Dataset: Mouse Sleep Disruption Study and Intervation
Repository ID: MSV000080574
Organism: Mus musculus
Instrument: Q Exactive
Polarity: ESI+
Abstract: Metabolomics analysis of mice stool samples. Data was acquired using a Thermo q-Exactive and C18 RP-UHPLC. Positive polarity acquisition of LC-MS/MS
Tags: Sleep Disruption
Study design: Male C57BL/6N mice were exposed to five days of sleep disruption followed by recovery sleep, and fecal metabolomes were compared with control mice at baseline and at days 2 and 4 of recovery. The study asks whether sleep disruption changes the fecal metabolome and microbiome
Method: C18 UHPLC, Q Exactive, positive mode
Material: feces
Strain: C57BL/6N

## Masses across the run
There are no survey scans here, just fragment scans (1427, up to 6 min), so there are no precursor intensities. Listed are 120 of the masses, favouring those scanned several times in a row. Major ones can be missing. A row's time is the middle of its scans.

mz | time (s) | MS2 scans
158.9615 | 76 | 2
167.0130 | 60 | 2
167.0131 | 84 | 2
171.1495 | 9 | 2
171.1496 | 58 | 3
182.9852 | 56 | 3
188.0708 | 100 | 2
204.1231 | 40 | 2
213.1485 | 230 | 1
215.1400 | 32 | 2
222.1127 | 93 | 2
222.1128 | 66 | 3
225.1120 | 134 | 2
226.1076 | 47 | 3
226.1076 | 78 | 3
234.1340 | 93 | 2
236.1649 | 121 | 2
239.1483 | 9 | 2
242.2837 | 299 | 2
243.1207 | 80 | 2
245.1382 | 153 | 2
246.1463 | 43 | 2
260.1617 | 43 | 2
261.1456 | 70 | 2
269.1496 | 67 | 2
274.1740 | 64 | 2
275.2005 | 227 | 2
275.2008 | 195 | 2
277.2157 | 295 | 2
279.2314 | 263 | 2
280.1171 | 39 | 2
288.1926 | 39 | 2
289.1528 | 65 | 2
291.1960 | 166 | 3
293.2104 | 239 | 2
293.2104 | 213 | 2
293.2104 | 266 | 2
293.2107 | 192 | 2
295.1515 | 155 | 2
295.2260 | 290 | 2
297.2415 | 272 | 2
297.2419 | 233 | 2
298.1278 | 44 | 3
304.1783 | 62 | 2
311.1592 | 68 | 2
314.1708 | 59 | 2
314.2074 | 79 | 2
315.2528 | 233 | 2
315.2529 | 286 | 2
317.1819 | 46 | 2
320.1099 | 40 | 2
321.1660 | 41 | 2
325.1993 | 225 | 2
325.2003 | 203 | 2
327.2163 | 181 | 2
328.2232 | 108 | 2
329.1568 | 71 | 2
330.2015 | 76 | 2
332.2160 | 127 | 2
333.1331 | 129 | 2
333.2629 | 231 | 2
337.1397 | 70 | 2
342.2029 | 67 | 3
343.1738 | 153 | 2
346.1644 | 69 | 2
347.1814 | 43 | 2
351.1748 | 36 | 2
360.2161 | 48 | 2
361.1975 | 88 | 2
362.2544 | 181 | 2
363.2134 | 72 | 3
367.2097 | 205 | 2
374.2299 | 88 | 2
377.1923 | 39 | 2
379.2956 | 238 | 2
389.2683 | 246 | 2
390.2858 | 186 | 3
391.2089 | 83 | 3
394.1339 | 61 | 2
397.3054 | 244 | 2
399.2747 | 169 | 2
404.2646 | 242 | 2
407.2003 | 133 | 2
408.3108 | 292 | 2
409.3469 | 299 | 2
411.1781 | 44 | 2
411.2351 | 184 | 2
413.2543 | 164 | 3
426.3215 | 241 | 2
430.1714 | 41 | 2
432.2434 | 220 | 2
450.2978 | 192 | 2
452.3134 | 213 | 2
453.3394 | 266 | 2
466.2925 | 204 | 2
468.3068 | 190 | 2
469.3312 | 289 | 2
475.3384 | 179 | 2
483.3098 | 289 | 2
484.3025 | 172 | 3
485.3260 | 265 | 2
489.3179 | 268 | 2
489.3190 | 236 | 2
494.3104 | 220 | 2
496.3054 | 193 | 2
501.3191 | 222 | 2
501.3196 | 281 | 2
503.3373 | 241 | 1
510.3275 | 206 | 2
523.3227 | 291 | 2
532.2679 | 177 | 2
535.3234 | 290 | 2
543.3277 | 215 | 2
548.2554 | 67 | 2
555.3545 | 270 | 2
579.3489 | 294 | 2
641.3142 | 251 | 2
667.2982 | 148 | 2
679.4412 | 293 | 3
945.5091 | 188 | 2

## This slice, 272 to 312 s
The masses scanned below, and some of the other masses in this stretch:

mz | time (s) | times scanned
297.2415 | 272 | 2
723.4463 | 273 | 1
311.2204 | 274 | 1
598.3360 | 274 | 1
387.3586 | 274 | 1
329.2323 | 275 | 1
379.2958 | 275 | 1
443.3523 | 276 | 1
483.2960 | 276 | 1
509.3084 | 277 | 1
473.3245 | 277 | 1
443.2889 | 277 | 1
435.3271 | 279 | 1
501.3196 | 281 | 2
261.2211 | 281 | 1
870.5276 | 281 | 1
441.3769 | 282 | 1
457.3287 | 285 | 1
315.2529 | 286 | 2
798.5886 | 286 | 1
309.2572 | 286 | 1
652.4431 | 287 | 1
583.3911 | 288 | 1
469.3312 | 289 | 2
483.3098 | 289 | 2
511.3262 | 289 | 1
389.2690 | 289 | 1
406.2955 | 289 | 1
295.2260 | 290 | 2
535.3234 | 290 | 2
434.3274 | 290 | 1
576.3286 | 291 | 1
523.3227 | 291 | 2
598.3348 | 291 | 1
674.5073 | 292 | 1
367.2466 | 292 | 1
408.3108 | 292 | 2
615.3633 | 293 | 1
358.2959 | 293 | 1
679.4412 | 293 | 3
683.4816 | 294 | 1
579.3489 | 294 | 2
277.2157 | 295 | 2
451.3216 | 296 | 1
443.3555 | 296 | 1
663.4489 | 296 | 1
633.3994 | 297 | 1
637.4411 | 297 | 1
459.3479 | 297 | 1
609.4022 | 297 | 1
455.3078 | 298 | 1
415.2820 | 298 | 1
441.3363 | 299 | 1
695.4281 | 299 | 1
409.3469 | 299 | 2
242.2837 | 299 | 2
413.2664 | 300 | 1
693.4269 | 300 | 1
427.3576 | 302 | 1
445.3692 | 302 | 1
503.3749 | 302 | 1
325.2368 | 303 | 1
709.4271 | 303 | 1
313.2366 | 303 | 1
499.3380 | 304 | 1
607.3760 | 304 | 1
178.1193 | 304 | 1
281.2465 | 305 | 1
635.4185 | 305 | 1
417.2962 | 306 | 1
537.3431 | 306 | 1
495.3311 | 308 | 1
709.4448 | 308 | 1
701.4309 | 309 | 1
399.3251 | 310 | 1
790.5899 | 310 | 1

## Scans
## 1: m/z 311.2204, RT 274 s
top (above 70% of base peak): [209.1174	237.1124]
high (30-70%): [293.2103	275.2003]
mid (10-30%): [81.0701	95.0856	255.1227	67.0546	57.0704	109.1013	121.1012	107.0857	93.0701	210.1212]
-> The ion is C18H31O4+. (p = 1.00).
Annotated peaks:
- 57.0704 C4H9+
- 67.0546 C5H7+
- 81.0701 C6H9+
- 93.0701 C7H9+
- 95.0856 C7H11+
- 107.0857 C8H11+
- 109.1013 C8H13+
- 209.1174 C12H17O3+
- 275.2003 C18H27O2+
- 293.2103 C18H29O3+

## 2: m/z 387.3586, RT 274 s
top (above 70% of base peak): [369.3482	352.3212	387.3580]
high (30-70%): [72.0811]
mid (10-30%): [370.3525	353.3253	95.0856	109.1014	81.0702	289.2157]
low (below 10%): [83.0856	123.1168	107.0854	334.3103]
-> Ion C22H47N2O3+, likely [M+H]+ of C22H46N2O3; structure open. (p = 0.95).
Annotated peaks:
- 72.0811 C4H10N+
- 81.0702 C6H9+
- 83.0856 C6H11+
- 95.0856 C7H11+
- 107.0854 C8H11+
- 109.1014 C8H13+
- 123.1168 C9H15+
- 334.3103 C22H40NO+
- 352.3212 C22H42NO2+
- 369.3482 C22H45N2O2+
- 387.3580 precursor
Structure candidates for C22H46N2O3 [M+H]+, most likely first:
- CCCCCCCCC(O)C(O)CCCCCCCC(=O)NCCCCN (in silico): 0.11
- not listed: 0.89

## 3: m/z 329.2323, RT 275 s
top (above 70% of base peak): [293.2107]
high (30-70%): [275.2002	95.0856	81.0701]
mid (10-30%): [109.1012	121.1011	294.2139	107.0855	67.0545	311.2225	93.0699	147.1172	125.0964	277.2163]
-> The ion is C18H33O5+. (p = 1.00). Likely class: Fatty Acyls.
Annotated peaks:
- 67.0545 C5H7+
- 81.0701 C6H9+
- 93.0699 C7H9+
- 95.0856 C7H11+
- 107.0855 C8H11+
- 109.1012 C8H13+
- 125.0964 C8H13O+
- 147.1172 C11H15+
- 275.2002 C18H27O2+
- 293.2107 C18H29O3+
- 311.2225 C18H31O4+

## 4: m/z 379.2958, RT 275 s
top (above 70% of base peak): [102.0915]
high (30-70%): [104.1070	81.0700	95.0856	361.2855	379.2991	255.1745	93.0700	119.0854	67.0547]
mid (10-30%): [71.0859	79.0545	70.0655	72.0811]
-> Tentative composition C22H39N2O3+. (p = 0.53).
Annotated peaks:
- 67.0547 C5H7+
- 70.0655 C4H8N+
- 71.0859 C5H11+
- 72.0811 C4H10N+
- 79.0545 C6H7+
- 81.0700 C6H9+
- 93.0700 C7H9+
- 95.0856 C7H11+
- 102.0915 C5H12NO+
- 104.1070 C5H14NO+
- 119.0854 C9H11+
- 361.2855 C22H37N2O2+
- 379.2991 precursor

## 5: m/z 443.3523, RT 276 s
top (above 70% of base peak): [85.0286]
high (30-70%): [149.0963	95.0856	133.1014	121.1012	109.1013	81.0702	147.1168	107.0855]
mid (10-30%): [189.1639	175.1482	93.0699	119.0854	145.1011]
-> The ion is C29H47O3+. (p = 1.00).
Annotated peaks:
- 81.0702 C6H9+
- 85.0286 C4H5O2+
- 93.0699 C7H9+
- 95.0856 C7H11+
- 107.0855 C8H11+
- 109.1013 C8H13+
- 119.0854 C9H11+
- 145.1011 C11H13+
- 147.1168 C11H15+
- 149.0963 C10H13O+
- 175.1482 C13H19+
- 189.1639 C14H21+

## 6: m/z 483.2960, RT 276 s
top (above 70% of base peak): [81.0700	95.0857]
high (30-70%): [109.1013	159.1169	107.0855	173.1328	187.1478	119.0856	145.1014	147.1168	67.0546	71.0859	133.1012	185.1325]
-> Formula C26H42O8 ([M+H]+), rings plus double bonds: 6. No structure assigned.
Annotated peaks:
- 67.0546 C5H7+
- 71.0859 C5H11+
- 81.0700 C6H9+
- 95.0857 C7H11+
- 107.0855 C8H11+
- 109.1013 C8H13+
- 119.0856 C9H11+
- 145.1014 C11H13+
- 147.1168 C11H15+
- 159.1169 C12H15+
- 173.1328 C13H17+
- 185.1325 C14H17+
- 187.1478 C14H19+

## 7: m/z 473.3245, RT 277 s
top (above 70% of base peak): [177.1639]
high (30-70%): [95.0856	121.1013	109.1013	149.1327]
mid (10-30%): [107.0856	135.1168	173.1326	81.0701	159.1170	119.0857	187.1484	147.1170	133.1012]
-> Ion C29H45O5+, likely [M+H]+ of C29H44O5; structure open. (p = 0.94).
Annotated peaks:
- 81.0701 C6H9+
- 95.0856 C7H11+
- 107.0856 C8H11+
- 109.1013 C8H13+
- 119.0857 C9H11+
- 135.1168 C10H15+
- 147.1170 C11H15+
- 149.1327 C11H17+
- 159.1170 C12H15+
- 173.1326 C13H17+
- 177.1639 C13H21+
- 187.1484 C14H19+

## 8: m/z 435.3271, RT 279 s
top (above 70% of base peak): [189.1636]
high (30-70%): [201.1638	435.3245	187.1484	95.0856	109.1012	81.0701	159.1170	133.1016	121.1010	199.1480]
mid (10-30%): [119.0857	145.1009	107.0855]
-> Tentative composition C30H43O2+. This ion alone may not settle the call. (p = 0.87).
Annotated peaks:
- 81.0701 C6H9+
- 95.0856 C7H11+
- 107.0855 C8H11+
- 109.1012 C8H13+
- 119.0857 C9H11+
- 145.1009 C11H13+
- 159.1170 C12H15+
- 187.1484 C14H19+
- 189.1636 C14H21+
- 199.1480 C15H19+
- 201.1638 C15H21+
- 435.3245 precursor

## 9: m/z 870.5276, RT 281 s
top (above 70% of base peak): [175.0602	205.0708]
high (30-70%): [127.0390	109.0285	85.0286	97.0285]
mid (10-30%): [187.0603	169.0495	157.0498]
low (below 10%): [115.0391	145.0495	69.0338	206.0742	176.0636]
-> Small ions: 127.0390 C6H7O3+, 115.0391 C5H7O3+, 109.0285 C6H5O2+, 97.0285 C5H5O2+, 85.0286 C4H5O2+, 69.0338 C4H5O+. No confident formula. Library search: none.

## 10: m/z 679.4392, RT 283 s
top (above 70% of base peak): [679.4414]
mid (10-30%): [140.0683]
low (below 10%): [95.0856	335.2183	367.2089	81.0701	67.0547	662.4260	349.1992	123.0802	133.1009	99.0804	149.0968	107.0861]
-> Tentative composition C36H64NaO10+. This ion alone may not settle the call. (p = 0.58).
Annotated peaks:
- 67.0547 C5H7+
- 81.0701 C6H9+
- 95.0856 C7H11+
- 99.0804 C6H11O+
- 107.0861 C8H11+
- 123.0802 C8H11O+
- 149.0968 C10H13O+
- 335.2183 C18H32NaO4+
- 349.1992 C18H30NaO5+
- 367.2089 C18H32NaO6+
- 679.4414 precursor

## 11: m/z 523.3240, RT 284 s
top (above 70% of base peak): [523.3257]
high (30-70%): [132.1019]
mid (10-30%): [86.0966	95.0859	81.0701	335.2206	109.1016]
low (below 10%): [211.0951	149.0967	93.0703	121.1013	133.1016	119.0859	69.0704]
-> Small ions: 149.0967 C10H13O+, 119.0859 C9H11+, 109.1016 C8H13+, 95.0859 C7H11+, 93.0703 C7H9+, 86.0966 C5H12N+, 81.0701 C6H9+, 69.0704 C5H9+. No confident formula. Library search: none.

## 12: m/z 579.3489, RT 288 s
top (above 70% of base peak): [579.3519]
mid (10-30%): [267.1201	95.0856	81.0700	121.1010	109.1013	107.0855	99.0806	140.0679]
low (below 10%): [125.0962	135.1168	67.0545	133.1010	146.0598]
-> Small ions: 135.1168 C10H15+, 125.0962 C8H13O+, 109.1013 C8H13+, 107.0855 C8H11+, 99.0806 C6H11O+, 95.0856 C7H11+, 81.0700 C6H9+, 67.0545 C5H7+. No confident formula. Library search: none.

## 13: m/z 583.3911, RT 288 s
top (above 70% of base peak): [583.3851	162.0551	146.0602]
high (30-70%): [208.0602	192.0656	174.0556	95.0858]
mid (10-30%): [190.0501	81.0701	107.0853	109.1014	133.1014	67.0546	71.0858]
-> Small ions: 109.1014 C8H13+, 107.0853 C8H11+, 95.0858 C7H11+, 81.0701 C6H9+, 71.0858 C5H11+, 67.0546 C5H7+. No confident formula. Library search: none.

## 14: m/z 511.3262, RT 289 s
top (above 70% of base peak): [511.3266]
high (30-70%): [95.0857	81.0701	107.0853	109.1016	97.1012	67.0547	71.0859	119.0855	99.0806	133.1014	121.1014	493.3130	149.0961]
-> Ion C28H47O8+, likely [M+H]+ of C28H46O8; structure open. (p = 0.82).
Annotated peaks:
- 67.0547 C5H7+
- 71.0859 C5H11+
- 81.0701 C6H9+
- 95.0857 C7H11+
- 97.1012 C7H13+
- 99.0806 C6H11O+
- 107.0853 C8H11+
- 109.1016 C8H13+
- 119.0855 C9H11+
- 149.0961 C10H13O+
- 511.3266 precursor

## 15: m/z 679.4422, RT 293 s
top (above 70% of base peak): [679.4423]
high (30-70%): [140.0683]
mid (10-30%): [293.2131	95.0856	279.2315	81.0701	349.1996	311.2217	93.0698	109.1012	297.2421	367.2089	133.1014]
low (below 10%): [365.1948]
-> Small ions: 109.1012 C8H13+, 95.0856 C7H11+, 93.0698 C7H9+, 81.0701 C6H9+. No confident formula. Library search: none.

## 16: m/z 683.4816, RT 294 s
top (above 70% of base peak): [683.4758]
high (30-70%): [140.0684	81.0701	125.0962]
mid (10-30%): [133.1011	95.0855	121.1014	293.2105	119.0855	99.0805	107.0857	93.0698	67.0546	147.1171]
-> Small ions: 147.1171 C11H15+, 125.0962 C8H13O+, 119.0855 C9H11+, 107.0857 C8H11+, 99.0805 C6H11O+, 95.0855 C7H11+, 93.0698 C7H9+, 81.0701 C6H9+, 67.0546 C5H7+. No confident formula. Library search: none.

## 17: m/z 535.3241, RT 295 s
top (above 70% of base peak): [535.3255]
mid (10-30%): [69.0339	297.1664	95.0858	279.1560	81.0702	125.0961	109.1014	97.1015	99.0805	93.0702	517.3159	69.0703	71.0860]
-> Small ions: 109.1014 C8H13+, 99.0805 C6H11O+, 97.1015 C7H13+, 95.0858 C7H11+, 93.0702 C7H9+, 81.0702 C6H9+, 71.0860 C5H11+, 69.0703 C5H9+, 69.0339 C4H5O+. No confident formula. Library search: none.

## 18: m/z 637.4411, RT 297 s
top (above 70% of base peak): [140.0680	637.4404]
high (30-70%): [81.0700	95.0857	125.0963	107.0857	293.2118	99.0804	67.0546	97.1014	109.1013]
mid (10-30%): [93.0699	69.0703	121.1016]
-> Small ions: 125.0963 C8H13O+, 109.1013 C8H13+, 107.0857 C8H11+, 97.1014 C7H13+, 95.0857 C7H11+, 93.0699 C7H9+, 81.0700 C6H9+, 69.0703 C5H9+, 67.0546 C5H7+. No confident formula. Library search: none.

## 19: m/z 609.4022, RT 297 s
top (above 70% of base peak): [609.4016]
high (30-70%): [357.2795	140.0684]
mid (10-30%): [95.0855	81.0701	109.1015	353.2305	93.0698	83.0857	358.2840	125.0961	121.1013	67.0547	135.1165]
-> Small ions: 135.1165 C10H15+, 109.1015 C8H13+, 95.0855 C7H11+, 93.0698 C7H9+, 83.0857 C6H11+, 81.0701 C6H9+, 67.0547 C5H7+. No confident formula. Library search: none.

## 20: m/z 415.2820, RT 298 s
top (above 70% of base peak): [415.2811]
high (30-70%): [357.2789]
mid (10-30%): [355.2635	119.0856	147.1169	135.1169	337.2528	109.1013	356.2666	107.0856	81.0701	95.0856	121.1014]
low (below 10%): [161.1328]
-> The ion is C24H40NaO4+. (p = 1.00). Likely class: Steroids and steroid derivatives.
Annotated peaks:
- 81.0701 C6H9+
- 95.0856 C7H11+
- 107.0856 C8H11+
- 109.1013 C8H13+
- 119.0856 C9H11+
- 135.1169 C10H15+
- 147.1169 C11H15+
- 161.1328 C12H17+
- 337.2528 C24H33O+
- 355.2635 C24H35O2+
- 357.2789 C24H37O2+
- 415.2811 precursor

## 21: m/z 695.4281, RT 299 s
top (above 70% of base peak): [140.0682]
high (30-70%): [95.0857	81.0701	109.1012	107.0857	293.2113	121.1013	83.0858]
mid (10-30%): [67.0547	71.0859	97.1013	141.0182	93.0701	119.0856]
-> Small ions: 119.0856 C9H11+, 109.1012 C8H13+, 107.0857 C8H11+, 97.1013 C7H13+, 95.0857 C7H11+, 93.0701 C7H9+, 83.0858 C6H11+, 81.0701 C6H9+, 71.0859 C5H11+, 67.0547 C5H7+. No confident formula. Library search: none.

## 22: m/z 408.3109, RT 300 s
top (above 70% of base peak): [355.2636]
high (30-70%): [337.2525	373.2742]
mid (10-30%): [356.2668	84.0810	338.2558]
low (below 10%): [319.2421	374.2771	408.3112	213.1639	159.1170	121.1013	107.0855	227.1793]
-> Tentatively 7alpha-hydroxy-3-oxo-5beta-cholan-24-oate, CC(CCC(=O)O)C1CCC2C3C(O)CC4CC(=O)CCC4(C)C3CCC12C or a related isomer (C24H38O4, [M+NH4]+). (p = 0.67). Likely class: Steroids and steroid derivatives.
Annotated peaks:
- 107.0855 C8H11+
- 159.1170 C12H15+
- 213.1639 C16H21+
- 319.2421 C24H31+
- 337.2525 C24H33O+
- 355.2636 C24H35O2+
- 373.2742 C24H37O3+
- 408.3112 precursor
Structure candidates for C24H38O4 [M+NH4]+, most likely first:
- 7alpha-hydroxy-3-oxo-5beta-cholan-24-oate, CC(CCC(=O)O)C1CCC2C3C(O)CC4CC(=O)CCC4(C)C3CCC12C: 0.41
- 12alpha-hydroxy-3-oxo-5beta-cholan-24-oate, CC(CCC(=O)O)C1CCC2C3CCC4CC(=O)CCC4(C)C3CC(O)C12C: 0.24
- 3beta-Hydroxy-11-oxo-5beta-cholan-24-oic Acid, CC(CCC(=O)O)C1CCC2C3CCC4CC(O)CCC4(C)C3C(=O)CC12C: 0.06
- CC(CCC(=O)O)C1CCC2C3CC(=O)C4CC(O)CCC4(C)C3CCC12C: 0.05
- not listed: 0.24

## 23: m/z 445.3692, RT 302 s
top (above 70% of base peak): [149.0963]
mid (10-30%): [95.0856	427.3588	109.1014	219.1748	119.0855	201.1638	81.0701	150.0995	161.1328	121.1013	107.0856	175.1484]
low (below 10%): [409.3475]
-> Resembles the [M+H]+ spectrum of Allobetulin (CC1(C)CCC23CCC4(C)C(CCC5C6(C)CCC(O)C(C)(C)C6CCC54C)C2C1OC3, m/z 443.3884); the precursor differs by +O -CH2. So [M+H]+ of C29H48O3. The link is tentative.
Annotated peaks:
- 81.0701 C6H9+
- 95.0856 C7H11+
- 107.0856 C8H11+
- 109.1014 C8H13+
- 119.0855 C9H11+
- 149.0963 C10H13O+
- 161.1328 C12H17+
- 175.1484 C13H19+
- 201.1638 C15H21+
- 219.1748 C15H23O+
- 409.3475 C29H45O+
- 427.3588 C29H47O2+

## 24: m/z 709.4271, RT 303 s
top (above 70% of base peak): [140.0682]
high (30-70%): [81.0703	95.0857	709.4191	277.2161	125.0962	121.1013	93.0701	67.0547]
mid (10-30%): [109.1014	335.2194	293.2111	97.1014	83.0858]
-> Small ions: 125.0962 C8H13O+, 109.1014 C8H13+, 97.1014 C7H13+, 95.0857 C7H11+, 93.0701 C7H9+, 83.0858 C6H11+, 81.0703 C6H9+, 67.0547 C5H7+. No confident formula. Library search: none.

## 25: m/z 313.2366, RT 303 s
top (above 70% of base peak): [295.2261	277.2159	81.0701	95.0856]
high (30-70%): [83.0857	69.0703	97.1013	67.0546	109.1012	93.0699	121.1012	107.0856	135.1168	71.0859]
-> Level 3: related to FA 18:2, with +O2 (+31.9898 Da). So [M+H]+ of C18H32O4. Reads as two more oxygens. Treat the relationship as a lead only.
Annotated peaks:
- 67.0546 C5H7+
- 69.0703 C5H9+
- 71.0859 C5H11+
- 81.0701 C6H9+
- 83.0857 C6H11+
- 93.0699 C7H9+
- 95.0856 C7H11+
- 97.1013 C7H13+
- 107.0856 C8H11+
- 109.1012 C8H13+
- 135.1168 C10H15+
- 277.2159 C18H29O2+
- 295.2261 C18H31O3+

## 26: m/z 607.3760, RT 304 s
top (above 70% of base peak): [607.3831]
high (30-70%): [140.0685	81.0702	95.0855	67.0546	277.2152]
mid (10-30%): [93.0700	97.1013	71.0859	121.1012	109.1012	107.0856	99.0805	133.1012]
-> Small ions: 109.1012 C8H13+, 107.0856 C8H11+, 99.0805 C6H11O+, 97.1013 C7H13+, 95.0855 C7H11+, 93.0700 C7H9+, 81.0702 C6H9+, 71.0859 C5H11+, 67.0546 C5H7+. No confident formula. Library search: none.

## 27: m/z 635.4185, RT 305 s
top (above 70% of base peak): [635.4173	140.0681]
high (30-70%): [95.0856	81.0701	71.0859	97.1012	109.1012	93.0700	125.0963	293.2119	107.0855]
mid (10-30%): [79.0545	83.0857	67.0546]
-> Small ions: 125.0963 C8H13O+, 109.1012 C8H13+, 107.0855 C8H11+, 97.1012 C7H13+, 95.0856 C7H11+, 93.0700 C7H9+, 83.0857 C6H11+, 81.0701 C6H9+, 79.0545 C6H7+, 71.0859 C5H11+, 67.0546 C5H7+. No confident formula. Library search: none.

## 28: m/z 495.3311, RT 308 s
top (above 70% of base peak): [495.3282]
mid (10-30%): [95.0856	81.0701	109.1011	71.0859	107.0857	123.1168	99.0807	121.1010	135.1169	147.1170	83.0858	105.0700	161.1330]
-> Small ions: 161.1330 C12H17+, 147.1170 C11H15+, 135.1169 C10H15+, 123.1168 C9H15+, 109.1011 C8H13+, 107.0857 C8H11+, 105.0700 C8H9+, 99.0807 C6H11O+, 95.0856 C7H11+, 83.0858 C6H11+, 81.0701 C6H9+, 71.0859 C5H11+. No confident formula. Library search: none.

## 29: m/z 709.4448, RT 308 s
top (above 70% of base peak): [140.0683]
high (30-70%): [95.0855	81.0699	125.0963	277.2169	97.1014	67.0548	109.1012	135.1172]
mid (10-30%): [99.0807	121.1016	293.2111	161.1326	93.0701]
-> Small ions: 161.1326 C12H17+, 135.1172 C10H15+, 125.0963 C8H13O+, 109.1012 C8H13+, 99.0807 C6H11O+, 97.1014 C7H13+, 95.0855 C7H11+, 93.0701 C7H9+, 81.0699 C6H9+, 67.0548 C5H7+. No confident formula. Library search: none.

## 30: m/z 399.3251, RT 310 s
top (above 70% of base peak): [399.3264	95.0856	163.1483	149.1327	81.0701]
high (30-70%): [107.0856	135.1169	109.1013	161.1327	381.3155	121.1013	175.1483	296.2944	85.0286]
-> Level 3: related to the [M+H-H2O]+ ion of 24(S)-hydroxycholesterol, CC(C)C(O)CCC(C)C1CCC2C3CC=C4CC(O)CCC4(C)C3CCC12C, with +O -H2 (+13.9793 Da). That gives C27H43O2+. Reads as CH2 oxidized to a carbonyl. The formula is firmer than the structure.
Annotated peaks:
- 81.0701 C6H9+
- 85.0286 C4H5O2+
- 95.0856 C7H11+
- 107.0856 C8H11+
- 109.1013 C8H13+
- 135.1169 C10H15+
- 149.1327 C11H17+
- 161.1327 C12H17+
- 163.1483 C12H19+
- 175.1483 C13H19+
- 381.3155 C27H41O+
- 399.3264 precursor

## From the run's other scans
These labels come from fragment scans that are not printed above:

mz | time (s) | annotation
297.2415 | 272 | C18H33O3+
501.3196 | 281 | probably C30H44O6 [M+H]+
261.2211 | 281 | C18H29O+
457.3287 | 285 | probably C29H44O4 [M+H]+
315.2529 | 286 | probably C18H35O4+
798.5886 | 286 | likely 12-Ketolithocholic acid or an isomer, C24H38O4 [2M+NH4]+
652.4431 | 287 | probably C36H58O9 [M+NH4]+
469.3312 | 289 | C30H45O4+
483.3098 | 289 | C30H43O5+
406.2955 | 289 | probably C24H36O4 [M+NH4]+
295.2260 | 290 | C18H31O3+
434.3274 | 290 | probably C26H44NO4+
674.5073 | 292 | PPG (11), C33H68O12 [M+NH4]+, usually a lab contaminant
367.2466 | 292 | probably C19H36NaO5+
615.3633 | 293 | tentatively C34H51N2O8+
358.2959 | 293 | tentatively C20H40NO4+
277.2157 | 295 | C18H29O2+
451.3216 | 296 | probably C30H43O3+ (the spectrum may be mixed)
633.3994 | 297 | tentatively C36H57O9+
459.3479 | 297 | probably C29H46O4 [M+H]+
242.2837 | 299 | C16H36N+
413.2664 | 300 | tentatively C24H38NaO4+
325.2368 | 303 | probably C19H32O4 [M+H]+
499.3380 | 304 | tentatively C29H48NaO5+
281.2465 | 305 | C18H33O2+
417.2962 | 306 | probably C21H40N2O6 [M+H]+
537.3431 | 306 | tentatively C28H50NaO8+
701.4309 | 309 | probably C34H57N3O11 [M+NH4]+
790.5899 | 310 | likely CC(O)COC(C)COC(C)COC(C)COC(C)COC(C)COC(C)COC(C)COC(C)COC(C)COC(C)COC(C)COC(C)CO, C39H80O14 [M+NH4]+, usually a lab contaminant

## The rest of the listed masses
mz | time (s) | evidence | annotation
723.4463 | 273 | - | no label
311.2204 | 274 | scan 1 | C18H31O4+
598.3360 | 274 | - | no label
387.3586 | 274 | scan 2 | probably C22H46N2O3 [M+H]+
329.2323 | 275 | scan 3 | C18H33O5+
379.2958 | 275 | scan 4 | tentatively C22H39N2O3+
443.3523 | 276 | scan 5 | C29H47O3+
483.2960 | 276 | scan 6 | probably C26H42O8 [M+H]+
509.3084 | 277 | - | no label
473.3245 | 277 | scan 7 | probably C29H44O5 [M+H]+
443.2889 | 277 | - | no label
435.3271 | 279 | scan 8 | tentatively C30H43O2+
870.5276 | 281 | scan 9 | no label
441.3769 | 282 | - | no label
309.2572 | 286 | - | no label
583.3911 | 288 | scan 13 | no label
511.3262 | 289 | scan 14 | probably C28H46O8 [M+H]+
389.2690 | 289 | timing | probably [M+H]+ of the molecule that gives 406.2955 (C24H36O4)
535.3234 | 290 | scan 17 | no label
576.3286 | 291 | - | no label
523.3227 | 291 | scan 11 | no label
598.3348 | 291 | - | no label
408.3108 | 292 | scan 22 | tentatively 7alpha-hydroxy-3-oxo-5beta-cholan-24-oate or an isomer, C24H38O4 [M+NH4]+
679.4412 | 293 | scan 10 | tentatively C36H64NaO10+
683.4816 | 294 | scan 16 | no label
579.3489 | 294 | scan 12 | no label
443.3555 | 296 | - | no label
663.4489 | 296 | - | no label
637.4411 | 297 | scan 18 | no label
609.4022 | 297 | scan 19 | no label
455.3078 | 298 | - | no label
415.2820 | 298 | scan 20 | C24H40NaO4+
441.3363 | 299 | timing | probably [M+H-H2O]+ of the molecule that gives 459.3479 (C29H46O4)
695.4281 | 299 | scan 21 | no label
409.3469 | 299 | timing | probably [M+H-2H2O]+ of the molecule that gives 445.3692 (C29H48O3)
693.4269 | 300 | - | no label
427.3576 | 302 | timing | probably [M+H-H2O]+ of the molecule that gives 445.3692 (C29H48O3)
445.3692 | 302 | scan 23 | probably C29H48O3 [M+H]+
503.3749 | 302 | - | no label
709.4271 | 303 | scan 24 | no label
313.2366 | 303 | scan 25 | probably C18H32O4 [M+H]+
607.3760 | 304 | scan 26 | no label
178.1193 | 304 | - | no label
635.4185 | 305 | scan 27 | no label
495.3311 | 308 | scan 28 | no label
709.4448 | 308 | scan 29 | no label
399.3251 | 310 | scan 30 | C27H43O2+

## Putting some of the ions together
- At 289 s, 2 masses probably come from one molecule, C24H36O4: 406.2955 [M+NH4]+ and 389.2690 [M+H]+.
- At 297 s, 2 masses probably come from one molecule, C29H46O4: 459.3479 [M+H]+ and 441.3363 [M+H-H2O]+.
- At 302 s, 3 masses probably come from one molecule, C29H48O3: 445.3692 [M+H]+, 427.3576 [M+H-H2O]+ and 409.3469 [M+H-2H2O]+.